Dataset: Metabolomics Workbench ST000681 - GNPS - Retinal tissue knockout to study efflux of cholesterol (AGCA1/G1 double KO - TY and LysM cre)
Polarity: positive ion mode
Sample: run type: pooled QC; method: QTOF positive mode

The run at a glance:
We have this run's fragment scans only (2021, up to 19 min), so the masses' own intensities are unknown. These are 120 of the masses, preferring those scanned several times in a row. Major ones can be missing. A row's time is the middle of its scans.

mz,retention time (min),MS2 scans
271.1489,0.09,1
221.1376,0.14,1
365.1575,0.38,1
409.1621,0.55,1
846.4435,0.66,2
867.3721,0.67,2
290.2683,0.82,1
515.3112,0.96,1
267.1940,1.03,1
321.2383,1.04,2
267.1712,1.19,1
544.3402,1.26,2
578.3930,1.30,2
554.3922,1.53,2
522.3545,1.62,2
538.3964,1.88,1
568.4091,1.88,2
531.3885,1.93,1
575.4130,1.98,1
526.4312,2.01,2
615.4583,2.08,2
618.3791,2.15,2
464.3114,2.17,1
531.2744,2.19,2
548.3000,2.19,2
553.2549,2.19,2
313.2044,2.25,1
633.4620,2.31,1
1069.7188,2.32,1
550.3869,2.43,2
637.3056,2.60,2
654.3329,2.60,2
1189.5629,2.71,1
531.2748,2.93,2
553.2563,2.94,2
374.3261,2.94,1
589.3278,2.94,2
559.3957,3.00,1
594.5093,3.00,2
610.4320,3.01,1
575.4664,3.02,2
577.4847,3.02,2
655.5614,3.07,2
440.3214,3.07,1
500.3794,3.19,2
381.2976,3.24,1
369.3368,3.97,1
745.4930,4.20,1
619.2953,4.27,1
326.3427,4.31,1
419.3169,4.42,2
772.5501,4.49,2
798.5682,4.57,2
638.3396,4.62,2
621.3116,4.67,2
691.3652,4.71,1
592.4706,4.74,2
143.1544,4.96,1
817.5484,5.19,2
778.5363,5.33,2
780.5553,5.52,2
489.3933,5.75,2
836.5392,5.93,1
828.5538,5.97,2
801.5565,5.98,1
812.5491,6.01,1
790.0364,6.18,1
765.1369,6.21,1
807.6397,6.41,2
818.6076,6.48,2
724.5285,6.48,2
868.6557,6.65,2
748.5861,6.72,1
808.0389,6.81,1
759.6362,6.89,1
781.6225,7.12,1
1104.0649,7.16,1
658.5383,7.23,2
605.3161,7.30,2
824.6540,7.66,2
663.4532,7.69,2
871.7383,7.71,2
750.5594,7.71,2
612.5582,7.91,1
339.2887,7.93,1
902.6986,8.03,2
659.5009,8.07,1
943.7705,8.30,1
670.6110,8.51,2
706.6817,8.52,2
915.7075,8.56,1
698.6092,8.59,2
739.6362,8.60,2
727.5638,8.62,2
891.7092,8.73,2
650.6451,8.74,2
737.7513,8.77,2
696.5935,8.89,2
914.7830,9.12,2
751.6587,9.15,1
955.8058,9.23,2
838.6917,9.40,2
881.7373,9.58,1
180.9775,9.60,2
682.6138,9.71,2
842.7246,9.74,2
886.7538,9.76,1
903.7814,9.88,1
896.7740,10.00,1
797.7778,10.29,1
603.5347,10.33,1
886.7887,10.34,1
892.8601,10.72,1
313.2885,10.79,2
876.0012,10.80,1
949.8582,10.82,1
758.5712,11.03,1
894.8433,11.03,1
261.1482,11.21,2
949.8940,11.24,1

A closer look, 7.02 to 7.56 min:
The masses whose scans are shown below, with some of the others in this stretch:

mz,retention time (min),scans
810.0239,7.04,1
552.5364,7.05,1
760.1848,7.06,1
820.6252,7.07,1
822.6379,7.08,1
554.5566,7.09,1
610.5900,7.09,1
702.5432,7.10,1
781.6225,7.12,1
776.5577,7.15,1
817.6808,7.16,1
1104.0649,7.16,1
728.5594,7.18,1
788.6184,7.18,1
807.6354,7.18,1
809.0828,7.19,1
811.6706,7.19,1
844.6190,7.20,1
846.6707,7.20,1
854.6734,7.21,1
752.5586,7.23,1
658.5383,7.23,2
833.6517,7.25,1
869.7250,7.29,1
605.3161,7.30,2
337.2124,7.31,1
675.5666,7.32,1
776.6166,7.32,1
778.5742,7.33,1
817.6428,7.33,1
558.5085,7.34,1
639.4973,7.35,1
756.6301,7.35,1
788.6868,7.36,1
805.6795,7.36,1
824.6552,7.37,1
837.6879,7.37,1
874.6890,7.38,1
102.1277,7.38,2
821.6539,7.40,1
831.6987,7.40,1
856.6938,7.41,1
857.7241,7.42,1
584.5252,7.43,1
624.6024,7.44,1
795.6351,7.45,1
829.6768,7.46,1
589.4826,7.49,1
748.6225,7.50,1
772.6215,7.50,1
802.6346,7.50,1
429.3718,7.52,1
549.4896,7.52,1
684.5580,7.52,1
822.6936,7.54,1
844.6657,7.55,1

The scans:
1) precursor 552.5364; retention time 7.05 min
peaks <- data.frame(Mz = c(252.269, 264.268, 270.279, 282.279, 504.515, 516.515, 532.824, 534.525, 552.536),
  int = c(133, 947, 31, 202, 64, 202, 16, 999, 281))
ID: Cer 18:1;O2/17:0, C35H69NO3, [M+H]+; ceramide by its class-specific fragments.
Assigned peaks:
252.269 C17H34N+
264.268 C18H34N+
282.279 C18H36NO+
504.515 C34H66NO+ (CH4O2 lost)
516.515 C35H66NO+ (2 H2O lost)
534.525 C35H68NO2+ (H2O lost)
552.536 precursor

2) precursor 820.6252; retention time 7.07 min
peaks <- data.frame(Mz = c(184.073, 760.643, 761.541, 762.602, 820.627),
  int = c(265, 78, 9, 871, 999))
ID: Best ion formula, uncertain: C48H87NO7P+. This scan alone may not settle the call.

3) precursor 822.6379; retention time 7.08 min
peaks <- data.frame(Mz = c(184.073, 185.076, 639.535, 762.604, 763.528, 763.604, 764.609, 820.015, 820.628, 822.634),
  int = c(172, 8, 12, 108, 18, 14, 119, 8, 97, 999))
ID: Level 3: PC O-40:5 | C48H88NO7P | [M+H]+.
Assigned peaks:
184.073 C5H15NO4P+
763.604 C46H84O6P+ (C2H5NO lost)

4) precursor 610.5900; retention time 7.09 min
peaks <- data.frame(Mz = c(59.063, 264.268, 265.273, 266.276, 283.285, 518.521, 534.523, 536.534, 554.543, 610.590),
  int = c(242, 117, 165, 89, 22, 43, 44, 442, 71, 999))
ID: Reads as inorganic or metal-containing ion. This scan alone may not settle the call. (p = 0.78)

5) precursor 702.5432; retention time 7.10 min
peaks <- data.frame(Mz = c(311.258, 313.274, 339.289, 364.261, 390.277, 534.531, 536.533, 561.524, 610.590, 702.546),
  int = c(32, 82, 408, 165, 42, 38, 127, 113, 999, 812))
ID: Ion formula C39H77NO7P+; adduct and structure open.

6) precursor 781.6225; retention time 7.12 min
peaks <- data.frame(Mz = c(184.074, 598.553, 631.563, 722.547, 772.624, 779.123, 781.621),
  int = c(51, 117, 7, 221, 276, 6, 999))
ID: Ion formula C43H87N2NaO6P+; adduct and structure open. (p = 0.94). Class: Sphingolipids.
Assigned peaks:
722.547 C40H78NNaO6P+ (C3H9N lost)
781.621 precursor

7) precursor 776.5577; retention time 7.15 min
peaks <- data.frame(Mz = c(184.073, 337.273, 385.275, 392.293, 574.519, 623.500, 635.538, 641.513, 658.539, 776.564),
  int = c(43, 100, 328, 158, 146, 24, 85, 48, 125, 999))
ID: Ion formula C45H79NO7P+; adduct and structure open. (p = 1.00). Class: Glycerophospholipids.
Assigned peaks:
184.073 C5H15NO4P+
337.273 C21H37O3+
574.519 C37H68NO3+
635.538 C43H71O3+
776.564 precursor

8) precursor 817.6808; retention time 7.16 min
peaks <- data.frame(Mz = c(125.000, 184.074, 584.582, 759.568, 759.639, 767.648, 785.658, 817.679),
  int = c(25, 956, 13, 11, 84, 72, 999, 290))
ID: Best ion formula, uncertain: C46H94N2O7P+. (p = 0.72).
Assigned peaks:
184.074 C5H15NO4P+
759.639 C43H88N2O6P+ (C3H6O lost)
785.658 C45H90N2O6P+ (CH4O lost)
817.679 precursor

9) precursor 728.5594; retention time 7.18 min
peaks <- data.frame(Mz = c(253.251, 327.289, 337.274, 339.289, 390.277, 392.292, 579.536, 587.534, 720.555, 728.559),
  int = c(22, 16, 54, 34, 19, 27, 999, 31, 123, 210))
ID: Ion formula C41H79NO7P+; adduct and structure open. (p = 0.99). Class: Glycerophospholipids.
Assigned peaks:
337.274 C21H37O3+
579.536 C37H71O4+
728.559 precursor

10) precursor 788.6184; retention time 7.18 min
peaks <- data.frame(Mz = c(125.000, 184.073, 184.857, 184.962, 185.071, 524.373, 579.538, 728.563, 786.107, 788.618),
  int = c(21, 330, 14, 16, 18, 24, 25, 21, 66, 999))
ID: Lipid: PC 36:1 (C44H86NO8P, [M+H]+).
Assigned peaks:
125.000 C2H6O4P+
184.073 C5H15NO4P+
524.373 C26H55NO7P+
579.538 C37H71O4+
728.563 C41H79NO7P+ (C3H8O lost)
788.618 precursor

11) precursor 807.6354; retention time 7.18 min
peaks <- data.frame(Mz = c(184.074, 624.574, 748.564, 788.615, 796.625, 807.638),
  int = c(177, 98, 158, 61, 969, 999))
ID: Best ion formula, uncertain: C45H89N2NaO6P+.

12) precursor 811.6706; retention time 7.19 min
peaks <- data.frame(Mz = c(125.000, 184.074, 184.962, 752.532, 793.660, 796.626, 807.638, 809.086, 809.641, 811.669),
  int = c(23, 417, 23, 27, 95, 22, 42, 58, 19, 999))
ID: sphingomyelin; SM 42:3;O2; C47H91N2O6P; [M+H]+.
Assigned peaks:
125.000 C2H6O4P+
184.074 C5H15NO4P+
793.660 C47H90N2O5P+ (H2O lost)
811.669 precursor

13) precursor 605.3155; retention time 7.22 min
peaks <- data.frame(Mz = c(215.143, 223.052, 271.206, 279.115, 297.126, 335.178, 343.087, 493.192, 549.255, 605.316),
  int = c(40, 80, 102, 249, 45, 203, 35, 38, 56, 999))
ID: Formula C33H50O6P2, ion [M+H]+. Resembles Bis (2,4-di-tert-butylphenyl) pentaerythritol diphosphite (CC(C)(C)c1ccc(OP2OCC3(CO2)COP(Oc2ccc(C(C)(C)C)cc2C(C)(C)C)OC3)c(C(C)(C)C)c1) but not peak for peak; possibly an isomer.
Assigned peaks:
215.143 C15H19O+
271.206 C19H27O+
335.178 C19H28O3P+
605.316 precursor

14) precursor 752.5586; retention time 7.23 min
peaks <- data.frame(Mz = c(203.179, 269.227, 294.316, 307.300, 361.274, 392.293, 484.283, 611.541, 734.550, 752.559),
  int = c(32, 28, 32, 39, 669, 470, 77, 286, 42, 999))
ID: Ion formula C43H79NO7P+; adduct and structure open. (p = 0.99). Class: Glycerophospholipids.
Assigned peaks:
203.179 C15H23+
269.227 C20H29+
294.316 C20H40N+
307.300 C21H39O+
361.274 C23H37O3+
484.283 C25H43NO6P+
611.541 C41H71O3+
734.550 C43H77NO6P+ (H2O lost)
752.559 precursor

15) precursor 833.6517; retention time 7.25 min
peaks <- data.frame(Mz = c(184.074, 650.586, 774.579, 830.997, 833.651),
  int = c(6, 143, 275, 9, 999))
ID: Comes out with scan 12, and the two masses fit one molecule, C47H91N2O6P, as [M+H]+ there and [M+Na]+ here. Lipid SM 42:3;O2 (C47H91N2O6P, [M+Na]+); chains and positions are not fixed. (p = 1.00).
Assigned peaks:
774.579 C44H82NNaO6P+ (C3H9N lost)
833.651 precursor

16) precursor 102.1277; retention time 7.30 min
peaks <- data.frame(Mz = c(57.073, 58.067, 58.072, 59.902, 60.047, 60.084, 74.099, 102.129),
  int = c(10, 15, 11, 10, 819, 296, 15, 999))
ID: Best ion formula, uncertain: C6H16N+.

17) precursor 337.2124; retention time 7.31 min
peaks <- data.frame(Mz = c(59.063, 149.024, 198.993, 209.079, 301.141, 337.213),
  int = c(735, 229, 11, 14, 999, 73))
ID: Reads as metal adduct ion. (p = 0.54)

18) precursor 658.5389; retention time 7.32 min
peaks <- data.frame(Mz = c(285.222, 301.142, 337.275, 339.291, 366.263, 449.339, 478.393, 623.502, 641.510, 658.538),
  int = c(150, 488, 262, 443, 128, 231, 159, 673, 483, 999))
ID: Ion formula C41H72NO5+; adduct and structure open. (p = 1.00). Class: Glycerolipids.
Assigned peaks:
285.222 C20H29O+
301.142 C18H21O4+
337.275 C21H37O3+
366.263 C21H36NO4+
623.502 C41H67O4+ (H2O + NH3 lost)
641.510 C41H69O5+ (NH3 lost)
658.538 precursor

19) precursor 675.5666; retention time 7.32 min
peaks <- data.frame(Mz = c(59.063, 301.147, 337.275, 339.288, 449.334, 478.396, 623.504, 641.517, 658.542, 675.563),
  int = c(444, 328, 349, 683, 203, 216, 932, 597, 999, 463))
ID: Candidate ion formulas, none certain: C39H76N2NaO5+ 0.09.

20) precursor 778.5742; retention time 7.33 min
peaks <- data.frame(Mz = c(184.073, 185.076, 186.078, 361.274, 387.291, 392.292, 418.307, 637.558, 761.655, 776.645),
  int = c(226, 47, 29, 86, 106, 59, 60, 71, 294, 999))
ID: Best ion formula, uncertain: C45H81NO7P+. This scan alone may not settle the call. Much of the strong signal is not assigned to this ion.

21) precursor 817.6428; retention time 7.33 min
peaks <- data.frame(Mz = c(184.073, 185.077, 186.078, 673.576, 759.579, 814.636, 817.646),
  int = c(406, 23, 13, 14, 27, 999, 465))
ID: Best ion formula, uncertain: C45H90N2O8P+. This ion alone may not settle the call. Much of the strong signal is not assigned to this ion.

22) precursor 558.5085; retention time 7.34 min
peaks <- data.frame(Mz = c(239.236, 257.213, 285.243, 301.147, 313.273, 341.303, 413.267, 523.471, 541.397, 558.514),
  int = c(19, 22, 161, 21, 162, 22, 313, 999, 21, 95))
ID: Best ion formula, uncertain: C33H68NO5+.
Assigned peaks:
285.243 C17H33O3+
313.273 C19H37O3+
523.471 C33H63O4+ (H2O + NH3 lost)
558.514 precursor

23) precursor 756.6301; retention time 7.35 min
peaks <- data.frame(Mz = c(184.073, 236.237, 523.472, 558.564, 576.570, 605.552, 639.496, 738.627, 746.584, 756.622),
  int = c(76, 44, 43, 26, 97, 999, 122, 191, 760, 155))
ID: Probably HexCer 38:1;O2, C44H85NO8, as [M+H]+. This scan alone may not settle the call. (p = 0.83).
Assigned peaks:
236.237 C16H30N+
523.472 C33H63O4+
576.570 C38H74NO2+
738.627 C44H84NO7+ (H2O lost)

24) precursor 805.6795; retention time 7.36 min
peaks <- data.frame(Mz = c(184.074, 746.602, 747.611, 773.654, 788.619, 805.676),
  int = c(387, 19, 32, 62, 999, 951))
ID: Best ion formula, uncertain: C45H94N2O7P+.

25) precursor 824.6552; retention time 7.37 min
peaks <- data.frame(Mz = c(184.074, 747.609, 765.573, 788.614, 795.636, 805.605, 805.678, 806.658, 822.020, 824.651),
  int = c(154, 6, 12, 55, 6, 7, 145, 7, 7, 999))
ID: Likely formula C48H90NO7P ([M+H]+, ion C48H91NO7P+).

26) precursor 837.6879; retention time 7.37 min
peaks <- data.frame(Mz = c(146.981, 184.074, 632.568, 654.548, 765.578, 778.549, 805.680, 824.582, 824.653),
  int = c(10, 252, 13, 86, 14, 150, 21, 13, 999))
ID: Best ion formula, uncertain: C49H94N2O6P+. This scan alone may not settle the call.

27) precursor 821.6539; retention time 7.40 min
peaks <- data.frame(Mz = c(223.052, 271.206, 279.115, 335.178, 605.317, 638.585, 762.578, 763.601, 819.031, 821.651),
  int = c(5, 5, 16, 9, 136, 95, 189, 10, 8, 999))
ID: Likely formula C46H91N2O6P ([M+Na]+, ion C46H91N2NaO6P+). (p = 0.98). Class: Sphingolipids.
Assigned peaks:
762.578 C43H82NNaO6P+ (C3H9N lost)
821.651 precursor

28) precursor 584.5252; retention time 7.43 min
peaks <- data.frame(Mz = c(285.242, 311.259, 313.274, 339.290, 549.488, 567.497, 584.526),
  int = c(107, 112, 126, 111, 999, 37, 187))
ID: Likely formula C35H66O5 ([M+NH4]+, ion C35H70NO5+). (p = 1.00). Class: Glycerolipids.
Assigned peaks:
285.242 C17H33O3+
311.259 C19H35O3+
313.274 C19H37O3+
339.290 C21H39O3+
549.488 C35H65O4+ (H2O + NH3 lost)
584.526 precursor

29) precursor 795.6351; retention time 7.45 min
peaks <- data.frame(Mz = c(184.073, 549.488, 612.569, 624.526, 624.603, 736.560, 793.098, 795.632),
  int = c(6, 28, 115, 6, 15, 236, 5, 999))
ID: Likely formula C44H89N2O6P ([M+Na]+, ion C44H89N2NaO6P+). (p = 0.95). Class: Sphingolipids.
Assigned peaks:
736.560 C41H80NNaO6P+ (C3H9N lost)
795.632 precursor

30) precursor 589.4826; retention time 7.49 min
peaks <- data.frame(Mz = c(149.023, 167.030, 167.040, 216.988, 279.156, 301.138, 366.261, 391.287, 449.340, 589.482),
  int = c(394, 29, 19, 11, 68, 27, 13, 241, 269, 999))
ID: Comes out with scan 28, and the two masses fit one molecule, C35H66O5, as [M+NH4]+ there and [M+Na]+ here. The ion is then C35H66NaO5+.

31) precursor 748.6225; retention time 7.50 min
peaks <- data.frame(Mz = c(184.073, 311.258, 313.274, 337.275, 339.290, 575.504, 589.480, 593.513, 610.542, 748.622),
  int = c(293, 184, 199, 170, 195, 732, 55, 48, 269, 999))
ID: Probably PC O-34:0, C42H86NO7P, as [M+H]+. This scan alone may not settle the call. (p = 0.75).
Assigned peaks:
184.073 C5H15NO4P+
311.258 C19H35O3+
313.274 C19H37O3+
337.275 C21H37O3+
339.290 C21H39O3+
748.622 precursor

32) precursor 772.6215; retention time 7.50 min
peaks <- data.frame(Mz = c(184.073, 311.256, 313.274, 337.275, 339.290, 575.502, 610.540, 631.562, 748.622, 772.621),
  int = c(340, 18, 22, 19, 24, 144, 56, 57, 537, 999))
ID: ether phosphatidylcholine; PC O-36:2; C44H86NO7P; [M+H]+.
Assigned peaks:
184.073 C5H15NO4P+
313.274 C19H37O3+
339.290 C21H39O3+
575.502 C37H67O4+
772.621 precursor

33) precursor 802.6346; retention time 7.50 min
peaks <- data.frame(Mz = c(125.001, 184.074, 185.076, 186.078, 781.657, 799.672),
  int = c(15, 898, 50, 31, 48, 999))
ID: phosphatidylcholine; PC 37:1; C45H88NO8P; [M+H]+.
Assigned peaks:
184.074 C5H15NO4P+

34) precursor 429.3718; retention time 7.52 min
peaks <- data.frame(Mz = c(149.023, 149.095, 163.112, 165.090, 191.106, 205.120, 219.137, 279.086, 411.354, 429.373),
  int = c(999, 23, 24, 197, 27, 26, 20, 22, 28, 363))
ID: Best ion formula, uncertain: C29H49O2+. This scan alone may not settle the call. Much of the strong signal is not assigned to this ion.

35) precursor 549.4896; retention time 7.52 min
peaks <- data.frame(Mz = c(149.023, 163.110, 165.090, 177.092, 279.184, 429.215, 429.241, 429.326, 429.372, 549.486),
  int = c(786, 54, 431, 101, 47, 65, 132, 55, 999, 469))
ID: Best ion formula, uncertain: C35H65O4+.

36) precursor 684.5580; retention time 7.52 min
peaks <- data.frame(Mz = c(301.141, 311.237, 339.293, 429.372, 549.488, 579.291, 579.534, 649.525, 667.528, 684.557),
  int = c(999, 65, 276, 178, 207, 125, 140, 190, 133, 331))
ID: Best ion formula, uncertain: C43H74NO5+. (p = 0.77).
Assigned peaks:
301.141 C18H21O4+
311.237 C22H31O+
429.372 C29H49O2+
549.488 C35H65O4+
579.534 C37H71O4+
667.528 C43H71O5+ (NH3 lost)
684.557 precursor

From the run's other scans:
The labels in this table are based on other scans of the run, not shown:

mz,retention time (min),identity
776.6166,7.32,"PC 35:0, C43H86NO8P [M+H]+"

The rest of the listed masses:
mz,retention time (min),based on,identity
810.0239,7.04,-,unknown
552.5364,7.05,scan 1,"Cer 18:1;O2/17:0, C35H69NO3 [M+H]+"
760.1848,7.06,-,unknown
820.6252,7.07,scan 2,tentatively C48H87NO7P+
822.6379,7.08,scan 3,"PC O-40:5, C48H88NO7P [M+H]+"
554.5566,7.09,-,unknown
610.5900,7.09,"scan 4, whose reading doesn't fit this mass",unknown
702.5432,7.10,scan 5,probably C39H77NO7P+
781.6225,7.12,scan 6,C43H87N2NaO6P+
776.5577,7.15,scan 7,C45H79NO7P+
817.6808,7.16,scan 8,tentatively C46H94N2O7P+
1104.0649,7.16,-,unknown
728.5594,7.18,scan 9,C41H79NO7P+
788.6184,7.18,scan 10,"PC 36:1, C44H86NO8P [M+H]+"
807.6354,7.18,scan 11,tentatively C45H89N2NaO6P+
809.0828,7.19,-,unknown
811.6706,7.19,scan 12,"SM 42:3;O2, C47H91N2O6P [M+H]+"
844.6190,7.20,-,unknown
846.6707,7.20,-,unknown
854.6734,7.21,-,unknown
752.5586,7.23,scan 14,C43H79NO7P+
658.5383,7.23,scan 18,C41H72NO5+
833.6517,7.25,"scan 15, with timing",probably [M+Na]+ of the molecule that gives 811.6706 (SM 42:3;O2)
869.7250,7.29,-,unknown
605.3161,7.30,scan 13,"tentatively Bis (2,4-di-tert-butylphenyl) pentaerythritol diphosphite or an isomer, C33H50O6P2 [M+H]+, usually a lab contaminant"
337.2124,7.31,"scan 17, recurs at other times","probably a metal adduct ion (perhaps background, or a peak's tail)"
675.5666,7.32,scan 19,unknown
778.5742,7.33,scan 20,tentatively C45H81NO7P+ (the spectrum may be mixed)
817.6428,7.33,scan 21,tentatively C45H90N2O8P+ (the spectrum may be mixed)
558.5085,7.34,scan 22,tentatively C33H68NO5+
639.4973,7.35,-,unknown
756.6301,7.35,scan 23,"likely HexCer 38:1;O2, C44H85NO8 [M+H]+"
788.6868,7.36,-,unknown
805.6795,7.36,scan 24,tentatively C45H94N2O7P+
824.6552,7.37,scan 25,probably C48H90NO7P [M+H]+
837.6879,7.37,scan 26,tentatively C49H94N2O6P+
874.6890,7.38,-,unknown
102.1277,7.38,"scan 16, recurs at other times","tentatively C6H16N+ (perhaps background, or a peak's tail)"
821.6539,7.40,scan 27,probably C46H91N2O6P [M+Na]+
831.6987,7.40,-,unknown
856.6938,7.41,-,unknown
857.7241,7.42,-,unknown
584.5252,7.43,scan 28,probably C35H66O5 [M+NH4]+
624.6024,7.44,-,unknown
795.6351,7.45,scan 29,probably C44H89N2O6P [M+Na]+
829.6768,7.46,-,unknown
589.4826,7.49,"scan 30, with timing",probably [M+Na]+ of the molecule that gives 584.5252 (C35H66O5)
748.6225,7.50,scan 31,"likely PC O-34:0, C42H86NO7P [M+H]+"
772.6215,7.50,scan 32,"PC O-36:2, C44H86NO7P [M+H]+"
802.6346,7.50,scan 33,"PC 37:1, C45H88NO8P [M+H]+"
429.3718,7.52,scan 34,tentatively C29H49O2+ (the spectrum may be mixed)
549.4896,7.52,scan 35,tentatively C35H65O4+
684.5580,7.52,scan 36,tentatively C43H74NO5+
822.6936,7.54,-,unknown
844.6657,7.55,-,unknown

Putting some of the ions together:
- At 7.19 min, 2 masses probably come from one molecule, SM 42:3;O2 (C47H91N2O6P): 811.6706 [M+H]+ and 833.6517 [M+Na]+.
- At 7.43 min, 2 masses probably come from one molecule, C35H66O5: 584.5252 [M+NH4]+ and 589.4826 [M+Na]+.